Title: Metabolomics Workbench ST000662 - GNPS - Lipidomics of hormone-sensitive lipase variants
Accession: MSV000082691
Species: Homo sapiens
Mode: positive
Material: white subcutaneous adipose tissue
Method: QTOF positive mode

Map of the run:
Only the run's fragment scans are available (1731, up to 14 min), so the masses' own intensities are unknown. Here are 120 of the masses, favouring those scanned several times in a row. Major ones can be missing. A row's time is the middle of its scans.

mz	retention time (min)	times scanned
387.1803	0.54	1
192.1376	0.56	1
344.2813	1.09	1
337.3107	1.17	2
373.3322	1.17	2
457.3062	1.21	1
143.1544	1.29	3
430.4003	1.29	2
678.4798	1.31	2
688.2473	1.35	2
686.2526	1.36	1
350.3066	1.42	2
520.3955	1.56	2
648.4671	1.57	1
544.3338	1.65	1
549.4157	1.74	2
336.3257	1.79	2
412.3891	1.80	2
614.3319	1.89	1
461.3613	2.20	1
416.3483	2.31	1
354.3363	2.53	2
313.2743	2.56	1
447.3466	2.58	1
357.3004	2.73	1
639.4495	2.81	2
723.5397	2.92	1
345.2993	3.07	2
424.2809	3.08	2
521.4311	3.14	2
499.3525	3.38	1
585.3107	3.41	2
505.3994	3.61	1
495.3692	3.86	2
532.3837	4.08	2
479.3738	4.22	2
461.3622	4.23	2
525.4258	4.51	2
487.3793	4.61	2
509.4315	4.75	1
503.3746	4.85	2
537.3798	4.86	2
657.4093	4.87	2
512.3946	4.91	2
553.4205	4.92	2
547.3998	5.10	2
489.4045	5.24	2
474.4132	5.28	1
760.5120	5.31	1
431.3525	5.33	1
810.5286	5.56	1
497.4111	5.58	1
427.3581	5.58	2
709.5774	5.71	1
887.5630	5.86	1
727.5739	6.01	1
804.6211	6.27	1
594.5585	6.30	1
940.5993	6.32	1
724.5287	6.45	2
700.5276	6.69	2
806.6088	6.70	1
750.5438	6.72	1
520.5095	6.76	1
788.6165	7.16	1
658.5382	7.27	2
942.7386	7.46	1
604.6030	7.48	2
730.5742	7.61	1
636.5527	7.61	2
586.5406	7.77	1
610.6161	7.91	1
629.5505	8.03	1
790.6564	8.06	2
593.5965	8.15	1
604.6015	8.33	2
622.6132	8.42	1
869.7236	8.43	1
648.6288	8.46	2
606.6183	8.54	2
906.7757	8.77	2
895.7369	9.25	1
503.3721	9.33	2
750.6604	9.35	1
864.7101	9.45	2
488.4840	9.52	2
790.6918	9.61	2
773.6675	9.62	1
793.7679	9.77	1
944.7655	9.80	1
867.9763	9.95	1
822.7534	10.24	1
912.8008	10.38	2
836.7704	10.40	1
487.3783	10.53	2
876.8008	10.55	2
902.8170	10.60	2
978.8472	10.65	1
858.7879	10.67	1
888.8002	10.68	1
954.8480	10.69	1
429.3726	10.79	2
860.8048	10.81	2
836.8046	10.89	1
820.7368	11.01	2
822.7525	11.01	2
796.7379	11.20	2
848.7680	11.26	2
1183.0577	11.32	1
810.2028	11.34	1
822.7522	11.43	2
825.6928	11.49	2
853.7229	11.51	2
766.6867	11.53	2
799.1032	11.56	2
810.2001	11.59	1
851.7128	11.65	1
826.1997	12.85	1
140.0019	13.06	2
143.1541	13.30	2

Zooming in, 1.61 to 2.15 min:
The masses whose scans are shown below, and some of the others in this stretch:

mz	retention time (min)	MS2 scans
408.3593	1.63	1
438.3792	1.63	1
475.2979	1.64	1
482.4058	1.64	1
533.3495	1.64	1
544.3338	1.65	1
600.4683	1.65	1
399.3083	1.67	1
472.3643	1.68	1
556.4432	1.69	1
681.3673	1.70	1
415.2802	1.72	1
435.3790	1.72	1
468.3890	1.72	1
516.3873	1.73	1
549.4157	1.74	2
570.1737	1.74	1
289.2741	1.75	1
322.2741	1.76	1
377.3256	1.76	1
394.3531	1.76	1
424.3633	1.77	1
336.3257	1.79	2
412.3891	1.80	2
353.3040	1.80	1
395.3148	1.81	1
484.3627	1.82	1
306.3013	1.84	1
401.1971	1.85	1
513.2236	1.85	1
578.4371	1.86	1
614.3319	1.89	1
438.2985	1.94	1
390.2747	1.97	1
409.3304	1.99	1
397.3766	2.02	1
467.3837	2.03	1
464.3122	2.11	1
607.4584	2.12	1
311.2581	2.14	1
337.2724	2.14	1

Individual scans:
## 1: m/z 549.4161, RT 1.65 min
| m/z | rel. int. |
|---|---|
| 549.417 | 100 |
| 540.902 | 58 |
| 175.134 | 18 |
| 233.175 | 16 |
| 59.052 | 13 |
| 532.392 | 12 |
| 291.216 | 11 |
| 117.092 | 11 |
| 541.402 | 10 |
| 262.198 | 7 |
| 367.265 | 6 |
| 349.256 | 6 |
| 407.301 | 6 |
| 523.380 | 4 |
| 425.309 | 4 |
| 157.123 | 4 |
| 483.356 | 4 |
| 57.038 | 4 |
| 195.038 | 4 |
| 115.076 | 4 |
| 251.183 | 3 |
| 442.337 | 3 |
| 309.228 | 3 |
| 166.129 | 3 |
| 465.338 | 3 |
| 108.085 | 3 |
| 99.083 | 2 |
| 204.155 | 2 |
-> Neutral losses: NH3 to 532.392. By mass alone: 157.123 C9H17O2+, 117.092 C6H13O2+, 115.076 C6H11O2+.

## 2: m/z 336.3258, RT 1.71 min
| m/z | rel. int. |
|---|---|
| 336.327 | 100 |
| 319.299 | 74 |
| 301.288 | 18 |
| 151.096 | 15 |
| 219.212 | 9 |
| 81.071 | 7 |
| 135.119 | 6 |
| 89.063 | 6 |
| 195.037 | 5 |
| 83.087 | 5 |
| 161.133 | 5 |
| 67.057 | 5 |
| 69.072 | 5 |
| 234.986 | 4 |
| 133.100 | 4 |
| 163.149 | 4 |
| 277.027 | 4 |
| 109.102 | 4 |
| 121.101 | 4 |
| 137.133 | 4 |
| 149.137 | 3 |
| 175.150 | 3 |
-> Neutral losses: NH3 to 319.299, H2O + NH3 to 301.288. Best ion formula, uncertain: C22H42NO+.

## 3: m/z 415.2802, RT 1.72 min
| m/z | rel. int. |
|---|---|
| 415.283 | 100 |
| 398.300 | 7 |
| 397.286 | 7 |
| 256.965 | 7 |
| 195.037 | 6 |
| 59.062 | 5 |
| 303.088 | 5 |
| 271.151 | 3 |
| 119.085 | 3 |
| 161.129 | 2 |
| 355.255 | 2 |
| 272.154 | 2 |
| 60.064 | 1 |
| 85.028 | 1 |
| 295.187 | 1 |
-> Best ion formula, uncertain: C21H44KO5+. This ion alone may not settle the call.

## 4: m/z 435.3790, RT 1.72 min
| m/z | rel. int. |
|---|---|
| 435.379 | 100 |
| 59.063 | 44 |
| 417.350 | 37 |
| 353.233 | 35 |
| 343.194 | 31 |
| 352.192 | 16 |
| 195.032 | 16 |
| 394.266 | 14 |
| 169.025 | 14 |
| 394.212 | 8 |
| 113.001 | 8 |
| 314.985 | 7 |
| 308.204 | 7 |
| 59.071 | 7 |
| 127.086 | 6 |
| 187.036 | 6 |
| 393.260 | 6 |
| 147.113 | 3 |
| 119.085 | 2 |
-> Ion formula C23H51N2O5+; adduct and structure open. This ion alone may not settle the call.

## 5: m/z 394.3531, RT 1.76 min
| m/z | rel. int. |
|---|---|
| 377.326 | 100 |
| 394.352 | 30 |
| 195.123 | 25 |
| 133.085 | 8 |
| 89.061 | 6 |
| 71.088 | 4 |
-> C21H48NO5+; most likely C21H44O5 as [M+NH4]+. No structure assigned. Class: Organooxygen compounds.
Possible structures for C21H44O5 [M+NH4]+ (probability): 2-[2-[2-(2-tridecoxyethoxy)ethoxy]ethoxy]ethanol, CCCCCCCCCCCCCOCCOCCOCCOCCO 0.26; 2-[2-[2-[2-(11-methyldodecoxy)ethoxy]ethoxy]ethoxy]ethanol, CC(C)CCCCCCCCCCOCCOCCOCCOCCO 0.03; not listed 0.71

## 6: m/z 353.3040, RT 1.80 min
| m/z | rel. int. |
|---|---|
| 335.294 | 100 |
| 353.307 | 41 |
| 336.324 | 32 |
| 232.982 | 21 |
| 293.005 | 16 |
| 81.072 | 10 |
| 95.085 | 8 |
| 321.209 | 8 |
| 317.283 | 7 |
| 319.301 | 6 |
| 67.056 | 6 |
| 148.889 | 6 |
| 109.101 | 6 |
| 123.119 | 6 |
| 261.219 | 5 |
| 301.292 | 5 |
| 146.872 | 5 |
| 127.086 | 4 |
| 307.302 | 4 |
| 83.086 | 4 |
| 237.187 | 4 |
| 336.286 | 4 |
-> Neutral losses: H2O to 335.294. By mass alone: 109.101 C8H13+, 95.085 C7H11+.

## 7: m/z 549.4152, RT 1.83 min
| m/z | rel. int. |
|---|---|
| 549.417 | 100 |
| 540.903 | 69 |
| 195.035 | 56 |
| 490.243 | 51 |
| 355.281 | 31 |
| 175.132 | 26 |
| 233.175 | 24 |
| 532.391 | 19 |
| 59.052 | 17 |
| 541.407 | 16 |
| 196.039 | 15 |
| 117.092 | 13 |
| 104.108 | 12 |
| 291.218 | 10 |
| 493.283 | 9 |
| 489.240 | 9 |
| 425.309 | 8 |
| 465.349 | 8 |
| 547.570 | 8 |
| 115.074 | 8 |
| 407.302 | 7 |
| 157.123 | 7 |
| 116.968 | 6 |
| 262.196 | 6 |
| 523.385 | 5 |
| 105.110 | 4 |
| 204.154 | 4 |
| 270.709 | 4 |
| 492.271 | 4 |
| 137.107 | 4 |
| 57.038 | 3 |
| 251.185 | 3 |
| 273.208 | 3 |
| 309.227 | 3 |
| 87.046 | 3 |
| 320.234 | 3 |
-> Neutral losses: NH3 to 532.391. By mass alone: 137.107 C8H13N2+, 117.092 C6H13O2+, 104.108 C5H14NO+. Often a marker: 104.108 (choline); isomers are possible.

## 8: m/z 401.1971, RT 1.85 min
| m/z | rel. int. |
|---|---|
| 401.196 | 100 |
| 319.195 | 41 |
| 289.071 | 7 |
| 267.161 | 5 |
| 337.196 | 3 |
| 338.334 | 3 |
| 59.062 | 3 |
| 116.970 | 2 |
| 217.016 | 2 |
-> Formula candidates: C24H25N4O2+, score 0.15.

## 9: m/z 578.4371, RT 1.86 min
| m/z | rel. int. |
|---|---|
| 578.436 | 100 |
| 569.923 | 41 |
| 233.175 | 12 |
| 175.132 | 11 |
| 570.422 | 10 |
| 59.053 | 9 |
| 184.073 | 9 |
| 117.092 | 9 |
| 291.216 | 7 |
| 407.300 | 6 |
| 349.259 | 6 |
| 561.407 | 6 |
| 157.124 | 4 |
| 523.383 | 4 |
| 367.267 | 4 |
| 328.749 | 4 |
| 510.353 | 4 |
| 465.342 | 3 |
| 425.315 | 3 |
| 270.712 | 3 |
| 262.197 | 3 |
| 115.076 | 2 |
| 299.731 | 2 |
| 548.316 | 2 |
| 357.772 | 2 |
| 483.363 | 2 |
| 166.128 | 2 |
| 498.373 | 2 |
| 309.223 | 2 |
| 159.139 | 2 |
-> By mass alone: 117.092 C6H13O2+, 115.076 C6H11O2+.

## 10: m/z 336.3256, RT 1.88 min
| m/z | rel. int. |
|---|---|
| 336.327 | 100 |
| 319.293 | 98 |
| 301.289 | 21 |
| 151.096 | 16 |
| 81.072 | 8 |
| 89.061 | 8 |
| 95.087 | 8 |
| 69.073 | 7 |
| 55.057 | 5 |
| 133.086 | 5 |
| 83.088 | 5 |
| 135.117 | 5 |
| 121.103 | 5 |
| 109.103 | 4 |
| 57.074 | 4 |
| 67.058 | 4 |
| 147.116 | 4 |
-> Neutral losses: H2O + NH3 to 301.289. Ion formula C22H42NO+; adduct and structure open.

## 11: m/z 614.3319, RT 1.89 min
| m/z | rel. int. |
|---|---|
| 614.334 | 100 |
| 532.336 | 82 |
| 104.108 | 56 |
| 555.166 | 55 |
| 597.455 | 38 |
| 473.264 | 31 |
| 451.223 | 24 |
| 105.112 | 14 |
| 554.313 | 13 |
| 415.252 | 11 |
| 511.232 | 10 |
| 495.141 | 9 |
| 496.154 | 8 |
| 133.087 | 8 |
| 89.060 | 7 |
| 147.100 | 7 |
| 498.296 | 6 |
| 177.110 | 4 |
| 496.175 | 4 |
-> Neutral losses: C2H4O2 to 554.313. By mass alone: 133.087 C6H13O3+, 104.108 C5H14NO+, 89.060 C4H9O2+. Often a marker: 104.108 (choline); isomers are possible.

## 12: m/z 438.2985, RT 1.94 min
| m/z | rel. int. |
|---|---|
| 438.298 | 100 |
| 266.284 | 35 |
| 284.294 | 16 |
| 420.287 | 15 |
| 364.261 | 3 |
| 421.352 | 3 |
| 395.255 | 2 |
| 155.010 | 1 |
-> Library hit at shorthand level: LPE O-16:1 | C21H44NO6P | [M+H]+. (ether lysophosphatidylethanolamine)

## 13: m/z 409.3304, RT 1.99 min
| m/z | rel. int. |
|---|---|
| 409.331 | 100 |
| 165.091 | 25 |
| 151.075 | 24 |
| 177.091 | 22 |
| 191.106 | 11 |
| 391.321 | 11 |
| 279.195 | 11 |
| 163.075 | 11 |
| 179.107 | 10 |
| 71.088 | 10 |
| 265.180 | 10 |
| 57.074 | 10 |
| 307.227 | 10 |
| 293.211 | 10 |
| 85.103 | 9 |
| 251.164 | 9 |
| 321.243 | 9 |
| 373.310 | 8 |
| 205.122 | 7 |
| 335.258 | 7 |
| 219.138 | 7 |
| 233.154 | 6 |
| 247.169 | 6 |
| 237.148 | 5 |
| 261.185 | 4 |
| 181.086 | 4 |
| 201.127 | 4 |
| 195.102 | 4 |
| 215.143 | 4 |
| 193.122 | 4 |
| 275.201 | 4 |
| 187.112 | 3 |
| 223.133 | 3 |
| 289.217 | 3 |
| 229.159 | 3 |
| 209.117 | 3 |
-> Level 4: C25H45O4+.

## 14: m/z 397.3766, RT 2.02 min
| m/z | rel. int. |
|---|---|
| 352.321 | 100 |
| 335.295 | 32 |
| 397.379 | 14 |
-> Neutral losses: C2H7N to 352.321. Formula candidates: C24H49N2O2+, score 0.14.

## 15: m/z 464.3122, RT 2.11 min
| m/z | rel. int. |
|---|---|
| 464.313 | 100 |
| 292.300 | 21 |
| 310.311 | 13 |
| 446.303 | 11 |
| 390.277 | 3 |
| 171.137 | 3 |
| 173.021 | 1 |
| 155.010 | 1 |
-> Lipid LPE O-18:2 (C23H46NO6P, [M+H]+); chains and positions are not fixed.

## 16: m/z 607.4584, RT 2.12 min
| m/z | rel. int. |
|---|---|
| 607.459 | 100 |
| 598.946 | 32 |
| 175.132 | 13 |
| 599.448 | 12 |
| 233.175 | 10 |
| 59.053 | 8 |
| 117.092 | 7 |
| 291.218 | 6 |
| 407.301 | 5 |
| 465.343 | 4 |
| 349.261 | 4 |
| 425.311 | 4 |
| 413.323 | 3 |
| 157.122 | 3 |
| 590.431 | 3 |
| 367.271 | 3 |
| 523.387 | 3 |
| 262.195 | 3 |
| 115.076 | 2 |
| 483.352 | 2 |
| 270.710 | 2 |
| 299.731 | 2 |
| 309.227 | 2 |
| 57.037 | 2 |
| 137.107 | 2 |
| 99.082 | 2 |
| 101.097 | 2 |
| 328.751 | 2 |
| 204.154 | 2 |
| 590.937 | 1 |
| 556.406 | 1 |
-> By mass alone: 137.107 C8H13N2+, 117.092 C6H13O2+, 115.076 C6H11O2+, 101.097 C6H13O+.

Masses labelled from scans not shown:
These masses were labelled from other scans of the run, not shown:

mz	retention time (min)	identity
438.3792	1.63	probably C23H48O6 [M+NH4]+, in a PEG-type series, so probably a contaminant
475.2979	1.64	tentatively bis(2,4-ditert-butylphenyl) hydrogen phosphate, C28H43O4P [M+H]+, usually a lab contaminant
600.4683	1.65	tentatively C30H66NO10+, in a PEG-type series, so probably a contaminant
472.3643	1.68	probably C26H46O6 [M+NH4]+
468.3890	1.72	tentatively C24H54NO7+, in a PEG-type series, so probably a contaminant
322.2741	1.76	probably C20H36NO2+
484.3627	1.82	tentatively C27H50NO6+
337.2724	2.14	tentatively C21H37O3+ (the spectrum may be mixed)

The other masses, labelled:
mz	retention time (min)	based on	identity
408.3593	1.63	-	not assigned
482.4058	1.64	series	probably a PEG-type polymer or detergent, in a series with steps of C2H4O
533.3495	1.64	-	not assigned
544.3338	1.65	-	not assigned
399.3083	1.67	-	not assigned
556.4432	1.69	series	probably a PEG-type polymer or detergent, in a series with steps of C2H4O
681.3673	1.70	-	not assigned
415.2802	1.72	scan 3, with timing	probably [M+K]+ of the molecule that gives 394.3531 (C21H44O5), in a PEG-type series, so probably a contaminant
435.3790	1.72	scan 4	probably C23H51N2O5+
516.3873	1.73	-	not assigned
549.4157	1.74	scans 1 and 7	not assigned
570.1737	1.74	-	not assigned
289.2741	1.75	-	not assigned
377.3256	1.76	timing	probably [M+H]+ of the molecule that gives 394.3531 (C21H44O5), in a PEG-type series, so probably a contaminant
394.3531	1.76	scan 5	probably C21H44O5 [M+NH4]+, in a PEG-type series, so probably a contaminant
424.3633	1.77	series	probably a PEG-type polymer or detergent, in a series with steps of C2H4O
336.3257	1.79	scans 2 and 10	tentatively C22H42NO+
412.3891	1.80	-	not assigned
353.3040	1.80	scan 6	not assigned
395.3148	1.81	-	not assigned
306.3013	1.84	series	probably a PEG-type polymer or detergent, in a series with steps of C2H4O
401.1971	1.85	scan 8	not assigned
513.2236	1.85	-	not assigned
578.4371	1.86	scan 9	not assigned
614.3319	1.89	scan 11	not assigned
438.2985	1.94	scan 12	putatively LPE O-16:1, C21H44NO6P [M+H]+
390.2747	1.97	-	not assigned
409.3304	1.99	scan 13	C25H45O4+
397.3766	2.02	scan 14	not assigned
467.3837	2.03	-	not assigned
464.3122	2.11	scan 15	LPE O-18:2, C23H46NO6P [M+H]+
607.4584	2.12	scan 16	not assigned
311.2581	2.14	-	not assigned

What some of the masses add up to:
- At 1.76 min, 3 masses probably come from one molecule, C21H44O5, in a PEG-type series, so probably a contaminant: 394.3531 [M+NH4]+, 377.3256 [M+H]+ and 415.2802 [M+K]+.